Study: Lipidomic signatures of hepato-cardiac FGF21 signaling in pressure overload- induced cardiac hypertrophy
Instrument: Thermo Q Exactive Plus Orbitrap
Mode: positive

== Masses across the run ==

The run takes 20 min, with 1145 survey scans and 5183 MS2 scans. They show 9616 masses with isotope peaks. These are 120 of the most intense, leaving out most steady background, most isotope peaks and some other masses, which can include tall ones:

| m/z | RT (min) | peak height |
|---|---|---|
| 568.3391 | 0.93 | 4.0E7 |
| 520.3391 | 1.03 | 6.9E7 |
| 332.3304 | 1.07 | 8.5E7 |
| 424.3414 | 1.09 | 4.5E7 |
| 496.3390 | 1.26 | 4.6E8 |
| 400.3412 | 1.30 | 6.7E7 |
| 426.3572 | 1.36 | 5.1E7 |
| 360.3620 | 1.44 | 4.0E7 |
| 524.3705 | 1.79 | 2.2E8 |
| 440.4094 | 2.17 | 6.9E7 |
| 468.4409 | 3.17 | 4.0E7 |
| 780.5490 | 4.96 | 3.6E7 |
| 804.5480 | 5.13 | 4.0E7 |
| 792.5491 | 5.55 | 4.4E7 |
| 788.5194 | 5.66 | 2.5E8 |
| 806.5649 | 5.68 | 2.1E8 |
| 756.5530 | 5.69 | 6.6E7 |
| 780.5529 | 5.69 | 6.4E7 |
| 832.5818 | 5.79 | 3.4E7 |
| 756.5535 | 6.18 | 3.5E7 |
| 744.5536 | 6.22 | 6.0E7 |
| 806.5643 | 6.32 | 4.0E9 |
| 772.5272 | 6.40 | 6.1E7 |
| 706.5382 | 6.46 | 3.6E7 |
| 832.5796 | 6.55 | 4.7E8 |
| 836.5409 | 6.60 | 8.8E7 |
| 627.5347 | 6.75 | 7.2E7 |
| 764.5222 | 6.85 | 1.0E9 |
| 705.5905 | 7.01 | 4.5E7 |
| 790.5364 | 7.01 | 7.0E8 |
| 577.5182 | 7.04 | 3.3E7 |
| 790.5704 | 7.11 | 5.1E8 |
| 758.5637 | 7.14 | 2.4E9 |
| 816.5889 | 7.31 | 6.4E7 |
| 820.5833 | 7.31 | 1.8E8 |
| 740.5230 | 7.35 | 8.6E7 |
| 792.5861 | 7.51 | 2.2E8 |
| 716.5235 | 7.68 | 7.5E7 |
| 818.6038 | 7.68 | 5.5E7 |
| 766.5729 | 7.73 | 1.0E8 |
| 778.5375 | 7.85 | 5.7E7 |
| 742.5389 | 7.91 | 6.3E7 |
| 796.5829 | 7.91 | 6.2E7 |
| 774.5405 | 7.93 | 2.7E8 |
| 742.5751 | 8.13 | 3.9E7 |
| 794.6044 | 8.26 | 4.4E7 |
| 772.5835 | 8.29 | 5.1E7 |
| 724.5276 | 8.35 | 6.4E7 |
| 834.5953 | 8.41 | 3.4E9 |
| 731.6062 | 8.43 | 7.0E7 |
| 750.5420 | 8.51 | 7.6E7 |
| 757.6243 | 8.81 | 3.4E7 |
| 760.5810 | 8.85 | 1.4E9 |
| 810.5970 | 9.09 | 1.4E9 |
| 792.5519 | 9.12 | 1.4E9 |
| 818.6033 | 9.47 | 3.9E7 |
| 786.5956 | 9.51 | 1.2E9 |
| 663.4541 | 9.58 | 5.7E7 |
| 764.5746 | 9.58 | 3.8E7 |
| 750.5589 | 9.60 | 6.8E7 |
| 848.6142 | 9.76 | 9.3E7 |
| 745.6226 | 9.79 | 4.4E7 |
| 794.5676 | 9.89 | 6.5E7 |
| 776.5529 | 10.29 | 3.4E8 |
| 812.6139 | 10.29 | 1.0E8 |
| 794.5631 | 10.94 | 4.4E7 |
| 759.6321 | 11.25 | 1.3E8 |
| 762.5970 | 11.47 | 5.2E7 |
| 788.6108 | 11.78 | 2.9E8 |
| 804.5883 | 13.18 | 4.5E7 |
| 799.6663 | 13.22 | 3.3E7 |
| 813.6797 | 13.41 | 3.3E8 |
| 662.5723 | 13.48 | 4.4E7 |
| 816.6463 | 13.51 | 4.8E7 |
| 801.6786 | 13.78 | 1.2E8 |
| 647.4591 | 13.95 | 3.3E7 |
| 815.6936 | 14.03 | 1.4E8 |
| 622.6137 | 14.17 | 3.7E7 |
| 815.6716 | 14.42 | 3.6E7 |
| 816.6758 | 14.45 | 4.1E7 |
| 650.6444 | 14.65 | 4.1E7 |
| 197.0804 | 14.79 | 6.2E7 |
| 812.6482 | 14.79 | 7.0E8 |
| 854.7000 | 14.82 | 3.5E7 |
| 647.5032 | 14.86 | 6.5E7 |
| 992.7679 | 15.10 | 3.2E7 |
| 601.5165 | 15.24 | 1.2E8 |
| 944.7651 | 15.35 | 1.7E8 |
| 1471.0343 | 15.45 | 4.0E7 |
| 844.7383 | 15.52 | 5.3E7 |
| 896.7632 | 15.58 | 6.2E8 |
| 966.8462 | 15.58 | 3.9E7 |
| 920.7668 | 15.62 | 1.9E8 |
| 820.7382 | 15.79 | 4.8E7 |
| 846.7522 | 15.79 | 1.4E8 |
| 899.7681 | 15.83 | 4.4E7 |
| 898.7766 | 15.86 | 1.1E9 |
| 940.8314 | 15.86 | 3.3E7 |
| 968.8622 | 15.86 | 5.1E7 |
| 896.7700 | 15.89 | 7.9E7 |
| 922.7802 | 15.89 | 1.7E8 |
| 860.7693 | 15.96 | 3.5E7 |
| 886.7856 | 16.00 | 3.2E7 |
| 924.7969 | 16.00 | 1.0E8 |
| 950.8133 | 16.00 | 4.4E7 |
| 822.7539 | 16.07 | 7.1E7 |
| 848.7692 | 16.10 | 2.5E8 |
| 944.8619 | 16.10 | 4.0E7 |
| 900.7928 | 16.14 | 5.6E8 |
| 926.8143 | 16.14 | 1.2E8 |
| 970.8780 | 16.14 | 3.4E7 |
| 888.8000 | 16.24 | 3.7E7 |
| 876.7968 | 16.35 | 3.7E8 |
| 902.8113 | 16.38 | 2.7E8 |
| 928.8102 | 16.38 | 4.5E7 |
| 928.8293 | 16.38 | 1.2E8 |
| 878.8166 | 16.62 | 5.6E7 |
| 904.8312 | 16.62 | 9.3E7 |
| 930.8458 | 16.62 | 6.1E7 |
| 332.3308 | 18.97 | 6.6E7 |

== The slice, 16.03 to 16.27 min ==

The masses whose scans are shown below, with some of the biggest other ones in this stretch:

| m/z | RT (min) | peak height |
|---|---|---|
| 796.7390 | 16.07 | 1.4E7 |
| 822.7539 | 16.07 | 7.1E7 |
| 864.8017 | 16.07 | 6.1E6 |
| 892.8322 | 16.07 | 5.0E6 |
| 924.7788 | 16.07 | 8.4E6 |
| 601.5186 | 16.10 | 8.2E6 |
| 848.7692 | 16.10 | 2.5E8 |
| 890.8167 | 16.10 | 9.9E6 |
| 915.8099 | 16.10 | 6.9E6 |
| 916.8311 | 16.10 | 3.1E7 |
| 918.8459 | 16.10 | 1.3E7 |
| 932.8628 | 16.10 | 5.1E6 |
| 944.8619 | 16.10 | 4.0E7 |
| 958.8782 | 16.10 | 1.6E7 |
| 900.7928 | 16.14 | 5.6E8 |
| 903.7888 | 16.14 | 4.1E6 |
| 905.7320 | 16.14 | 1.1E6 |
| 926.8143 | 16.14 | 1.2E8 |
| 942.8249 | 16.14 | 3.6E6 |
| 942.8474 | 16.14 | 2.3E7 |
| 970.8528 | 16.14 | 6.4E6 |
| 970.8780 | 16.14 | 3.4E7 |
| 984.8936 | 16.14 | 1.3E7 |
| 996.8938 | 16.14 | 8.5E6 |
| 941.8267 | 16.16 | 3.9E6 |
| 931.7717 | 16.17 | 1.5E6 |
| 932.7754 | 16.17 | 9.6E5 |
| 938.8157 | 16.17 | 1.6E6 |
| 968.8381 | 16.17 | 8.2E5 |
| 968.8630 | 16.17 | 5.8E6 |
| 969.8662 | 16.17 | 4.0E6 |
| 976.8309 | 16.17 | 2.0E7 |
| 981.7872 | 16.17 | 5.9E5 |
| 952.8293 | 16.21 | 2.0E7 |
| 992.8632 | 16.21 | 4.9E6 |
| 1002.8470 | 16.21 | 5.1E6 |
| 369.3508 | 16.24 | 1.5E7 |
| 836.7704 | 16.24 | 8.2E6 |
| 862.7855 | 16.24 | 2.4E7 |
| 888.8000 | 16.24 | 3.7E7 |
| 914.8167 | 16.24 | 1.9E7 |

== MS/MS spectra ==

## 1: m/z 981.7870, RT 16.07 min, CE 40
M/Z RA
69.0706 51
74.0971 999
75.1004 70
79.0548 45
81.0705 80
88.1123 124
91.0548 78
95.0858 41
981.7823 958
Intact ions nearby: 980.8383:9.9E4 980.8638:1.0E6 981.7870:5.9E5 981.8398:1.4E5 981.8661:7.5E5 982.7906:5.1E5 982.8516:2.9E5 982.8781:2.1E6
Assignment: By mass alone: 91.0548 C7H7+, 88.1123 C5H14N+, 81.0705 C6H9+, 74.0971 C4H12N+, 69.0706 C5H9+. The spectrum may be mixed.

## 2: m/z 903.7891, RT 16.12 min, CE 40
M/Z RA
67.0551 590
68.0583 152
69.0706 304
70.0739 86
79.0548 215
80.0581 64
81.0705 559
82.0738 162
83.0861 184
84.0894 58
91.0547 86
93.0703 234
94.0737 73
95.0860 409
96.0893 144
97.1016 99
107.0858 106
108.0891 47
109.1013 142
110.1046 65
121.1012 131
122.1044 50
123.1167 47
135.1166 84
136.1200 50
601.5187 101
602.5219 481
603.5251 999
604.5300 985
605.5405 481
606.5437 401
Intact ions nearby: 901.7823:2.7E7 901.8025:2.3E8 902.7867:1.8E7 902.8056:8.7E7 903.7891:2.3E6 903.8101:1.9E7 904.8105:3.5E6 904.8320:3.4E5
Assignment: By mass alone: 135.1166 C10H15+, 121.1012 C9H13+, 109.1013 C8H13+, 107.0858 C8H11+, 97.1016 C7H13+, 95.0860 C7H11+, 93.0703 C7H9+, 91.0547 C7H7+, 83.0861 C6H11+, 81.0705 C6H9+, 79.0548 C6H7+, 69.0706 C5H9+, 67.0551 C5H7+. The spectrum may be mixed.

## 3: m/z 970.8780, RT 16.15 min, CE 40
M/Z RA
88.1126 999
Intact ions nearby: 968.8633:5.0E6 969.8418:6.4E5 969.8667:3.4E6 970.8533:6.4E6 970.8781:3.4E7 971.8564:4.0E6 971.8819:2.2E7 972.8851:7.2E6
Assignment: The ion is C62H116NO6+. Likely class: Glycerolipids.

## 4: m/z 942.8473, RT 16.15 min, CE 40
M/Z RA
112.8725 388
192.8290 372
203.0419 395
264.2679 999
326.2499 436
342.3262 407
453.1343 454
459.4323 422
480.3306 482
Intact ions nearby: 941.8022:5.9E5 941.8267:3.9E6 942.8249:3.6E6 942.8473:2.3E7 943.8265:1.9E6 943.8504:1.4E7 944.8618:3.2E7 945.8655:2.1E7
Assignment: Best ion formula, uncertain: C60H112NO6+.
Assigned peaks: 203.0419: C7H9NO6+• | 264.2679: C18H34N+ | 326.2499: C22H32NO+

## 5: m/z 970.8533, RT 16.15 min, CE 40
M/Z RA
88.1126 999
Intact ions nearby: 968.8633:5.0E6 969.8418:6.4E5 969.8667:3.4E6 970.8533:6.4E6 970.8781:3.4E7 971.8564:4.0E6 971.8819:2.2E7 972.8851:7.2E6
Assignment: Best ion formula, uncertain: C62H114NO6+. What was isolated is the M+2 isotope of that ion. The spectrum may be mixed.

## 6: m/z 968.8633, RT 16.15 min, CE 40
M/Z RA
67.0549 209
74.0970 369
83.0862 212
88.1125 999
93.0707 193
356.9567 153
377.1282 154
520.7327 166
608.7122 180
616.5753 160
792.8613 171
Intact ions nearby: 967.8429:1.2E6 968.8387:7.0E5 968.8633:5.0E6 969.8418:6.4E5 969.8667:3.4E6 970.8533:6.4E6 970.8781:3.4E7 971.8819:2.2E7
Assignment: Best ion formula, uncertain: C62H114NO6+.
Assigned peaks: 67.0549: C5H7+ | 83.0862: C6H11+ | 93.0707: C7H9+

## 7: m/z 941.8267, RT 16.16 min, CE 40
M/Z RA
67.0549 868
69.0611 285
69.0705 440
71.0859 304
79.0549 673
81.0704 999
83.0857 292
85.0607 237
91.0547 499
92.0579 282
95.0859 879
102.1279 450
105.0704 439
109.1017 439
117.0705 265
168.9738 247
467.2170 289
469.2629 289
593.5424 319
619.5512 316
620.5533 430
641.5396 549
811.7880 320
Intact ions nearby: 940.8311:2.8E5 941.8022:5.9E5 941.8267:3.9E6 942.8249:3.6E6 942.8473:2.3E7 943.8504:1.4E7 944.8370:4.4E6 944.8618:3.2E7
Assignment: By mass alone: 117.0705 C9H9+, 109.1017 C8H13+, 105.0704 C8H9+, 102.1279 C6H16N+, 95.0859 C7H11+, 91.0547 C7H7+, 83.0857 C6H11+, 81.0704 C6H9+, 79.0549 C6H7+, 71.0859 C5H11+, 69.0705 C5H9+, 67.0549 C5H7+. Commonly read as 91.0547 (benzyl or tropylium), though other structures fit.

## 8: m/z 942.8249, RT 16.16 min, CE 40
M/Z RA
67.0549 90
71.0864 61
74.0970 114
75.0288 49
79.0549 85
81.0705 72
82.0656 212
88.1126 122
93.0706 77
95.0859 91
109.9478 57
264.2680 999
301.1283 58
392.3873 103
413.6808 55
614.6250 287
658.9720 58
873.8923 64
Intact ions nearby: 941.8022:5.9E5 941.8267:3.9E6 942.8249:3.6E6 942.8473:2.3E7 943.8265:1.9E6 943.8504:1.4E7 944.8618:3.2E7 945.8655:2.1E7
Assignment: By mass alone: 95.0859 C7H11+, 93.0706 C7H9+, 88.1126 C5H14N+, 82.0656 C5H8N+, 81.0705 C6H9+, 79.0549 C6H7+, 74.0970 C4H12N+, 71.0864 C5H11+, 67.0549 C5H7+. The spectrum may be mixed.

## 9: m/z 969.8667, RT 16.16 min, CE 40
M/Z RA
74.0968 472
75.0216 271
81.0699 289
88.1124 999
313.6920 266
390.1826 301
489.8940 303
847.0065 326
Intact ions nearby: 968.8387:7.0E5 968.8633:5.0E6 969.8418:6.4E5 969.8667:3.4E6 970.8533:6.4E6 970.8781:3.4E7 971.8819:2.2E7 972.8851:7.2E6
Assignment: Best ion formula, uncertain: C62H114NO6+. What was isolated is the M+1 isotope of that ion.

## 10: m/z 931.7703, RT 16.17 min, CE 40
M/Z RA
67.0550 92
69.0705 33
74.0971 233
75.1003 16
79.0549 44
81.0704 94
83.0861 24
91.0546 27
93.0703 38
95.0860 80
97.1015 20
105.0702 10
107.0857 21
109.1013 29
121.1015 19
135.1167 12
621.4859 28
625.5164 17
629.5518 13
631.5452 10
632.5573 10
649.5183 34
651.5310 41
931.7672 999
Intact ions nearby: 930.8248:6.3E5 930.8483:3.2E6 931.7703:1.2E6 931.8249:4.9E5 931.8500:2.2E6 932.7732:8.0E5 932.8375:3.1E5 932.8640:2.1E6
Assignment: By mass alone: 135.1167 C10H15+, 121.1015 C9H13+, 109.1013 C8H13+, 107.0857 C8H11+, 97.1015 C7H13+, 95.0860 C7H11+, 93.0703 C7H9+, 91.0546 C7H7+, 83.0861 C6H11+, 81.0704 C6H9+, 79.0549 C6H7+, 74.0971 C4H12N+, 69.0705 C5H9+, 67.0550 C5H7+. The spectrum may be mixed.

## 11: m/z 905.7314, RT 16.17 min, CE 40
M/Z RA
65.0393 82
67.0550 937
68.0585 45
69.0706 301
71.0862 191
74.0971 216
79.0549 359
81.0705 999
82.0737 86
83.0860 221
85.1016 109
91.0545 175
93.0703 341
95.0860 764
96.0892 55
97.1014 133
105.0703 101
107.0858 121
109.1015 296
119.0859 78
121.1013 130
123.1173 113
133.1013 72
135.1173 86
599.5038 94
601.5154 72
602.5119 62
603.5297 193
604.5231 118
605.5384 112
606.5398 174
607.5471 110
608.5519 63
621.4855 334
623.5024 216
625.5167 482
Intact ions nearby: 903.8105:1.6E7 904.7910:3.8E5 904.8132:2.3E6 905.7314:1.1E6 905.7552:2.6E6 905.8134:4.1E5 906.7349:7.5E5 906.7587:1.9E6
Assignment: By mass alone: 135.1173 C10H15+, 133.1013 C10H13+, 123.1173 C9H15+, 121.1013 C9H13+, 119.0859 C9H11+, 109.1015 C8H13+, 107.0858 C8H11+, 105.0703 C8H9+, 97.1014 C7H13+, 95.0860 C7H11+, 93.0703 C7H9+, 91.0545 C7H7+, 85.1016 C6H13+, 83.0860 C6H11+, 81.0705 C6H9+, 79.0549 C6H7+, 74.0971 C4H12N+, 71.0862 C5H11+, 69.0706 C5H9+, 67.0550 C5H7+, 65.0393 C5H5+. Commonly read as 91.0545 (benzyl or tropylium), though other structures fit. The spectrum may be mixed.

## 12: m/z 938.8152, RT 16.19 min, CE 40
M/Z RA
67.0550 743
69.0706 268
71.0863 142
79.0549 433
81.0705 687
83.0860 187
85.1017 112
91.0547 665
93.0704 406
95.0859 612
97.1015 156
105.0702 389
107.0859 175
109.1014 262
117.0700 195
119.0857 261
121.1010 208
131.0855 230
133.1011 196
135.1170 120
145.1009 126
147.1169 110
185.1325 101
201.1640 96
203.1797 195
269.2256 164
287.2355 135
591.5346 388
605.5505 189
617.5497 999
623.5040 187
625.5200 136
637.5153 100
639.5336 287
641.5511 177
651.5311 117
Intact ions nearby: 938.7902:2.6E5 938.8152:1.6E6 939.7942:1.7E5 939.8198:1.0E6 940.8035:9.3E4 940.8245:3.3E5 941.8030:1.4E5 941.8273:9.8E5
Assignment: Likely formula C60H104O6 ([M+NH4]+, ion C60H108NO6+).
Assigned peaks: 67.0550: C5H7+ | 69.0706: C5H9+ | 71.0863: C5H11+ | 79.0549: C6H7+ | 81.0705: C6H9+ | 83.0860: C6H11+ | 85.1017: C6H13+ | 91.0547: C7H7+ | 93.0704: C7H9+ | 95.0859: C7H11+ | 97.1015: C7H13+ | 105.0702: C8H9+ | 107.0859: C8H11+ | 109.1014: C8H13+ | 117.0700: C9H9+ | 119.0857: C9H11+ | 121.1010: C9H13+ | 131.0855: C10H11+ | 133.1011: C10H13+ | 135.1170: C10H15+ | 145.1009: C11H13+ | 147.1169: C11H15+ | 185.1325: C14H17+ | 201.1640: C15H21+ | 203.1797: C15H23+ | 269.2256: C20H29+ | 591.5346: C38H71O4+ | 605.5505: C39H73O4+ | 617.5497: C40H73O4+ | 623.5040: C41H67O4+ | 625.5200: C41H69O4+ | 639.5336: C42H71O4+ | 641.5511: C42H73O4+

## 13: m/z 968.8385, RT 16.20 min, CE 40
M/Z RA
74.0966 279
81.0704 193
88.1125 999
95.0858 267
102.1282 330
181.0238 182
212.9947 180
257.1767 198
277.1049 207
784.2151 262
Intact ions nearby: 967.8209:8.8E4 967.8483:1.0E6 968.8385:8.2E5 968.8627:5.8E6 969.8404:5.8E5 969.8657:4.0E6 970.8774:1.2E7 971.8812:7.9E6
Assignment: By mass alone: 102.1282 C6H16N+, 95.0858 C7H11+, 88.1125 C5H14N+, 81.0704 C6H9+, 74.0966 C4H12N+. The spectrum may be mixed.

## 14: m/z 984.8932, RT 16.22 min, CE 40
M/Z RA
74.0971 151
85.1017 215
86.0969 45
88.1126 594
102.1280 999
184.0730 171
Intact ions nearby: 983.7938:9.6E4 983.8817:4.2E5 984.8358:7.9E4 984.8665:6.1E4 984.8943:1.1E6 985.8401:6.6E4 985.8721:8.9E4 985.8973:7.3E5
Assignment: Best ion formula, uncertain: C63H118NO6+.
Assigned peaks: 85.1017: C6H13+

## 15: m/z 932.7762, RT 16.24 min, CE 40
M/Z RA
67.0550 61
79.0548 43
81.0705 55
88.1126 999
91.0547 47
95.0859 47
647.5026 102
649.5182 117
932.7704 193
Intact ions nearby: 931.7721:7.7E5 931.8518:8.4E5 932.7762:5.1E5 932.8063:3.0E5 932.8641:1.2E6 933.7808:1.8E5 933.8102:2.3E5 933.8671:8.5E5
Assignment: Best ion formula, uncertain: C59H104NaO6+. What was isolated is the M+1 isotope of that ion. The spectrum may be mixed.

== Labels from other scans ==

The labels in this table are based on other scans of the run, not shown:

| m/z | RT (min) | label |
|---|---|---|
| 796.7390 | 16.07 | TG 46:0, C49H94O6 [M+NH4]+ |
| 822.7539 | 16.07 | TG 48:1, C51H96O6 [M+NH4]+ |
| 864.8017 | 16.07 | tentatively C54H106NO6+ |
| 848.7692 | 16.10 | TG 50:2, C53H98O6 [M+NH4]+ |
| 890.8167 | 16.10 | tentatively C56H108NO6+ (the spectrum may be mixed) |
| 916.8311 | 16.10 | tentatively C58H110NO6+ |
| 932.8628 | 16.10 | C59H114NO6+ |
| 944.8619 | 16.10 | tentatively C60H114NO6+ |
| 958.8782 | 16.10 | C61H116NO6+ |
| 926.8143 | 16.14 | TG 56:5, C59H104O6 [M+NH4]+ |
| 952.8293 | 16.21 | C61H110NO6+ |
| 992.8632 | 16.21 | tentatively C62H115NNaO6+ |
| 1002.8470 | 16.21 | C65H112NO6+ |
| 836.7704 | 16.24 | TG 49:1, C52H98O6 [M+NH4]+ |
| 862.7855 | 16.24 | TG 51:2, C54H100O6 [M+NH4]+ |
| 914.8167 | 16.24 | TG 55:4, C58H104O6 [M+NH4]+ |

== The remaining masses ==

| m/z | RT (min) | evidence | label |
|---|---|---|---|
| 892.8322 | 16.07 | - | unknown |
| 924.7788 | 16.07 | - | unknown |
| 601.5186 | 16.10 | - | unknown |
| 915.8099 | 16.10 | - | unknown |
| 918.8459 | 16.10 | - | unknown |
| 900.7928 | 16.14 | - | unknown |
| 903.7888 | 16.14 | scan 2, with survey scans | probably an isotope peak of 900.7928 |
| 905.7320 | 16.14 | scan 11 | unknown |
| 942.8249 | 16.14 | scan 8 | unknown |
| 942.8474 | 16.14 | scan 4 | tentatively C60H112NO6+ |
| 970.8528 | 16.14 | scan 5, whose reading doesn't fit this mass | unknown |
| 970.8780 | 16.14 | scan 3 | C62H116NO6+ |
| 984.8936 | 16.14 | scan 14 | tentatively C63H118NO6+ |
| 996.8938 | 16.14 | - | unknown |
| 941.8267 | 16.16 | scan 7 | unknown |
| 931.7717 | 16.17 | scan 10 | unknown |
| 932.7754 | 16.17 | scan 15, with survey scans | probably an isotope peak of 931.7717 |
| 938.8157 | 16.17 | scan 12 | probably C60H104O6 [M+NH4]+ |
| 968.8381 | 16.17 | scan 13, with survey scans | probably an isotope peak of 966.8467 |
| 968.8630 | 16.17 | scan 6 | tentatively C62H114NO6+ |
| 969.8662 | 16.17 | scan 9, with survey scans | probably an isotope peak of 968.8630 |
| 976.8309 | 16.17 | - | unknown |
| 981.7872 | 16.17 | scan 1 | unknown |
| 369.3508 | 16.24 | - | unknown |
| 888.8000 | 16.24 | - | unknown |